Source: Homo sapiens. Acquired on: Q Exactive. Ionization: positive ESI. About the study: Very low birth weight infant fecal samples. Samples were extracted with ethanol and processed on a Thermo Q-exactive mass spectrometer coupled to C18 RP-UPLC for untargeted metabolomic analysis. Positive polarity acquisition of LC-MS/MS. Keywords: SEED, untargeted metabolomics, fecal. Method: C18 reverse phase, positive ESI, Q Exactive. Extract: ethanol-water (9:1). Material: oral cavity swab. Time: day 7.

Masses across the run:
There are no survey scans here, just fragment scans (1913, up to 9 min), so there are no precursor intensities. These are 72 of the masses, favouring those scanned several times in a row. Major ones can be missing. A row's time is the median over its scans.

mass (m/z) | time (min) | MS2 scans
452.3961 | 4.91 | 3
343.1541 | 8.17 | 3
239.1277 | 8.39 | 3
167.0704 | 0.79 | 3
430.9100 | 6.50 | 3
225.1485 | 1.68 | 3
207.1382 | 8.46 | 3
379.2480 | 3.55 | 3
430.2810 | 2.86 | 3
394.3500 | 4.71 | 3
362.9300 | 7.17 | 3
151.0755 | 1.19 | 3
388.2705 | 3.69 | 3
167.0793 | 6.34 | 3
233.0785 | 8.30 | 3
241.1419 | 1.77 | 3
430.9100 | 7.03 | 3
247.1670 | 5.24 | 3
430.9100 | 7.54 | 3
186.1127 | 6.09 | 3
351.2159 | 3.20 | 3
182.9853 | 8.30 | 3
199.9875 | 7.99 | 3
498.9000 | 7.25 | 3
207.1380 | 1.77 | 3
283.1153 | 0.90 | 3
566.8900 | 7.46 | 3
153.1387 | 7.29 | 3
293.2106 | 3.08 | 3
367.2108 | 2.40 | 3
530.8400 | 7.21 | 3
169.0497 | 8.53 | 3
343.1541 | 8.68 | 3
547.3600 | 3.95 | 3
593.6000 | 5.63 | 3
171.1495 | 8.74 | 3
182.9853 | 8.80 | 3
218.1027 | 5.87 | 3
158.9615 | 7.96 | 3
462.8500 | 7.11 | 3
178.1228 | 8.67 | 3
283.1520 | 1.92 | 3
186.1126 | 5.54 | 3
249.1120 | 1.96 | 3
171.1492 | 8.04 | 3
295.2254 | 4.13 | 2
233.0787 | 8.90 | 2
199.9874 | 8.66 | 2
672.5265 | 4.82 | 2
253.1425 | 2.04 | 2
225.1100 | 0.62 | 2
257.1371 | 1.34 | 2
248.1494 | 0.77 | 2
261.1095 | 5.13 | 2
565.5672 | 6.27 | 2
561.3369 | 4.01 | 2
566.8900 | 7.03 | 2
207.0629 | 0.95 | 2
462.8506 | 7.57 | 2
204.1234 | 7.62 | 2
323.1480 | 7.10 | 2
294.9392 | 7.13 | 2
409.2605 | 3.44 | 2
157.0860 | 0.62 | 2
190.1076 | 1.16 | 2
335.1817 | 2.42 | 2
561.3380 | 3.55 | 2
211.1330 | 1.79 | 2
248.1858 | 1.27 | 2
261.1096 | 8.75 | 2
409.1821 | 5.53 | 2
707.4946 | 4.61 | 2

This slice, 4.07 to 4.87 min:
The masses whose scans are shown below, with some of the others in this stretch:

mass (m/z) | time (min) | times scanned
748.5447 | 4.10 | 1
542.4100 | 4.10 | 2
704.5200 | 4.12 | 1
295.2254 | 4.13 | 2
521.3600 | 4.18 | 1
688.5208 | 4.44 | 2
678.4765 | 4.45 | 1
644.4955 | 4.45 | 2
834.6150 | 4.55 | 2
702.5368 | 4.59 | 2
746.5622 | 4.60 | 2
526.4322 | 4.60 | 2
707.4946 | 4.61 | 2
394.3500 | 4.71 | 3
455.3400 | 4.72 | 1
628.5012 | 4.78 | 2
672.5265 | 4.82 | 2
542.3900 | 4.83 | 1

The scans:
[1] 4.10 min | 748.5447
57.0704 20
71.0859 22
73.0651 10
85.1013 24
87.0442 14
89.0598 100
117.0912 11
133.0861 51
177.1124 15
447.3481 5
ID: [M+NH4]+ of C36H74O14; a weak lead is CCCCCCCCCCOCCOCCOCCOCCOCCOCCOCCOCCOCCOCCOCCOCCOCCO or something close to it. Estimated probability 0.61.
Annotated peaks:
m/z 57.0704 C4H9+
m/z 71.0859 C5H11+
m/z 73.0651 C4H9O+
m/z 85.1013 C6H13+
m/z 87.0442 C4H7O2+
m/z 89.0598 C4H9O2+
m/z 117.0912 C6H13O2+
m/z 133.0861 C6H13O3+
m/z 177.1124 C8H17O4+

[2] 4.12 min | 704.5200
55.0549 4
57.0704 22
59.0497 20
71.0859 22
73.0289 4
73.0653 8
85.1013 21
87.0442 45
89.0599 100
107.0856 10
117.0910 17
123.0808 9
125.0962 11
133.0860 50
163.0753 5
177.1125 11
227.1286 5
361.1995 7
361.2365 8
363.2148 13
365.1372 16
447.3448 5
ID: [M+NH4]+ of C34H70O13; a weak lead is CCCCCCCCCCOCCOCCOCCOCCOCCOCCOCCOCCOCCOCCOCCOCCO or something close to it. Estimated probability 0.53. Likely class: Organooxygen compounds.
Annotated peaks:
m/z 55.0549 C4H7+
m/z 57.0704 C4H9+
m/z 59.0497 C3H7O+
m/z 71.0859 C5H11+
m/z 73.0289 C3H5O2+
m/z 73.0653 C4H9O+
m/z 85.1013 C6H13+
m/z 87.0442 C4H7O2+
m/z 89.0599 C4H9O2+
m/z 107.0856 C8H11+
m/z 117.0910 C6H13O2+
m/z 133.0860 C6H13O3+
m/z 163.0753 C10H11O2+
m/z 177.1125 C8H17O4+
m/z 227.1286 C12H19O4+
m/z 361.1995 C21H29O5+
m/z 361.2365 C22H33O4+

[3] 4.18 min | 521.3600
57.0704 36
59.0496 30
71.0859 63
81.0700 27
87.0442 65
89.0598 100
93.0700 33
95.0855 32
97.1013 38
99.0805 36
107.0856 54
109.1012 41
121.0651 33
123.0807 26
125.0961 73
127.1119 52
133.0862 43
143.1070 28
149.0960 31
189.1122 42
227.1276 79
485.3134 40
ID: Formula candidates: C27H54O7P+ 0.54; C29H49N2O6+ 0.20. If right, neutral C27H53O7P, [M+H]+. If C27H54O7P+: peaks explained: 227.1276 C12H19O4+, 189.1122 C9H17O4+, 149.0960 C10H13O+, 143.1070 C8H15O2+, 127.1119 C8H15O+, 121.0651 C8H9O+, 109.1012 C8H13+, 107.0856 C8H11+, 99.0805 C6H11O+, 97.1013 C7H13+, 95.0855 C7H11+, 93.0700 C7H9+, 87.0442 C4H7O2+, 81.0700 C6H9+, 71.0859 C5H11+, 59.0496 C3H7O+, 57.0704 C4H9+. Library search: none.

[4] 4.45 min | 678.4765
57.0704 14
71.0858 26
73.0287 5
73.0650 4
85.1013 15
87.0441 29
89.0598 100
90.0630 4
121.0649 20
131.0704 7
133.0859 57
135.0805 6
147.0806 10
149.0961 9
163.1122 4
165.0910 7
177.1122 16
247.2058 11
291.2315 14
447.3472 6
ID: [M+NH4]+ of C35H64O11; a weak lead is CCCCCCCCCc1ccc(OCCOCCOCCOCCOCCOCCOCCOCCOCCOCCO)cc1 or something close to it. Estimated probability 0.52.
Annotated peaks:
m/z 57.0704 C4H9+
m/z 71.0858 C5H11+
m/z 73.0287 C3H5O2+
m/z 73.0650 C4H9O+
m/z 85.1013 C6H13+
m/z 87.0441 C4H7O2+
m/z 89.0598 C4H9O2+
m/z 121.0649 C8H9O+
m/z 131.0704 C6H11O3+
m/z 133.0859 C6H13O3+
m/z 147.0806 C10H11O+
m/z 149.0961 C10H13O+
m/z 163.1122 C11H15O+
m/z 165.0910 C10H13O2+
m/z 177.1122 C8H17O4+
m/z 247.2058 C17H27O+
m/z 291.2315 C19H31O2+
Chance of each structure for C35H64O11 [M+NH4]+:
CCCCCCCCCc1ccc(OCCOCCOCCOCCOCCOCCOCCOCCOCCOCCO)cc1 17%
CCCCCCC(C)(C)c1ccc(OCCOCCOCCOCCOCCOCCOCCOCCOCCOCCO)cc1 14%
CC(C)CC(C)CC(C)c1ccc(OCCOCCOCCOCCOCCOCCOCCOCCOCCOCCO)cc1 6%
none of these 63%

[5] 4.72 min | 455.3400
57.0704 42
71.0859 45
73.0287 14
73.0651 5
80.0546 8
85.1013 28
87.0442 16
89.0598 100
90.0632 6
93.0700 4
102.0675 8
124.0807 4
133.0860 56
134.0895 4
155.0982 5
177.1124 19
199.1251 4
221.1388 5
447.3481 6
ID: Small ions: 133.0860 C6H13O3+, 89.0598 C4H9O2+, 87.0442 C4H7O2+, 85.1013 C6H13+, 73.0651 C4H9O+, 73.0287 C3H5O2+, 71.0859 C5H11+, 57.0704 C4H9+. Formula: undetermined. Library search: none.

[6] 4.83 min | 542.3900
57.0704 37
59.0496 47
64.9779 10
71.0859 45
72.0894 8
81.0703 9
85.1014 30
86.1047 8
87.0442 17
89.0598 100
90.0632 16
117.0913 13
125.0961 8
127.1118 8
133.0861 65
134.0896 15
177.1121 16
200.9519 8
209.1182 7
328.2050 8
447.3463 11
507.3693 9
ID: Ion formula probably C26H56NO10+. The call may need more than this one scan. Estimated probability 0.68.
Annotated peaks:
m/z 57.0704 C4H9+
m/z 59.0496 C3H7O+
m/z 71.0859 C5H11+
m/z 81.0703 C6H9+
m/z 85.1014 C6H13+
m/z 87.0442 C4H7O2+
m/z 89.0598 C4H9O2+
m/z 117.0913 C6H13O2+
m/z 127.1118 C8H15O+
m/z 133.0861 C6H13O3+
m/z 177.1121 C8H17O4+
m/z 209.1182 C12H17O3+
Chance of each structure for C26H52O10 [M+NH4]+:
CC(=O)OCC(C)OCC(C)OCC(C)OCC(C)OCC(C)OCC(C)OCC(C)OCC(C)O (in silico) 9%
CC(=O)OCCCOCCCOCCCOCCCOCCCOCCCOCCCOCCCO 5%
none of these 86%

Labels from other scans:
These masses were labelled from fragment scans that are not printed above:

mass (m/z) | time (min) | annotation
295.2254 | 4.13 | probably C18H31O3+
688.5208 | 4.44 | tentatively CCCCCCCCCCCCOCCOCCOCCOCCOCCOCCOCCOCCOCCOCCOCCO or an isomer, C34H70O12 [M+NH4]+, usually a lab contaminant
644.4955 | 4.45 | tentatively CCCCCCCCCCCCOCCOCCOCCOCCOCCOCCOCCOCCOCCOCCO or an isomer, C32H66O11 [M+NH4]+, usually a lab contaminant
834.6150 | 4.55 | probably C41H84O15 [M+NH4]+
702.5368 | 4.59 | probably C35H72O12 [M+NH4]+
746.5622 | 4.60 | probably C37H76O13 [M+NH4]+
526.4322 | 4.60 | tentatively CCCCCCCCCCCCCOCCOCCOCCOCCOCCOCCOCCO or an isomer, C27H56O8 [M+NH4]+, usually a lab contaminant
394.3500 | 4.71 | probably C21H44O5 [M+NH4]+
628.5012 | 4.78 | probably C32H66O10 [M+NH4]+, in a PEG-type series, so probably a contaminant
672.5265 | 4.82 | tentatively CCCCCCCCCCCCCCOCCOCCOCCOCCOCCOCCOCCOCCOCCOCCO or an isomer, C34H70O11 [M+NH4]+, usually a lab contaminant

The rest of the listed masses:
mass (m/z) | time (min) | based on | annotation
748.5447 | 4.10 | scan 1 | tentatively CCCCCCCCCCOCCOCCOCCOCCOCCOCCOCCOCCOCCOCCOCCOCCOCCO or an isomer, C36H74O14 [M+NH4]+, usually a lab contaminant
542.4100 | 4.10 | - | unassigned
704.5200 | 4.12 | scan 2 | tentatively CCCCCCCCCCOCCOCCOCCOCCOCCOCCOCCOCCOCCOCCOCCOCCO or an isomer, C34H70O13 [M+NH4]+, usually a lab contaminant
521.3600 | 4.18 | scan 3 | unassigned
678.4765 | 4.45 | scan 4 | tentatively CCCCCCCCCc1ccc(OCCOCCOCCOCCOCCOCCOCCOCCOCCOCCO)cc1 or an isomer, C35H64O11 [M+NH4]+, usually a lab contaminant
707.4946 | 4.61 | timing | probably [M+Na]+ of the molecule that gives 702.5368 (C35H72O12)
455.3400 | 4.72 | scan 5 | unassigned
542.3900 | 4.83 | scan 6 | tentatively C26H56NO10+

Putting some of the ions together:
- At 4.59 min, 2 masses probably come from one molecule, C35H72O12: 702.5368 [M+NH4]+ and 707.4946 [M+Na]+.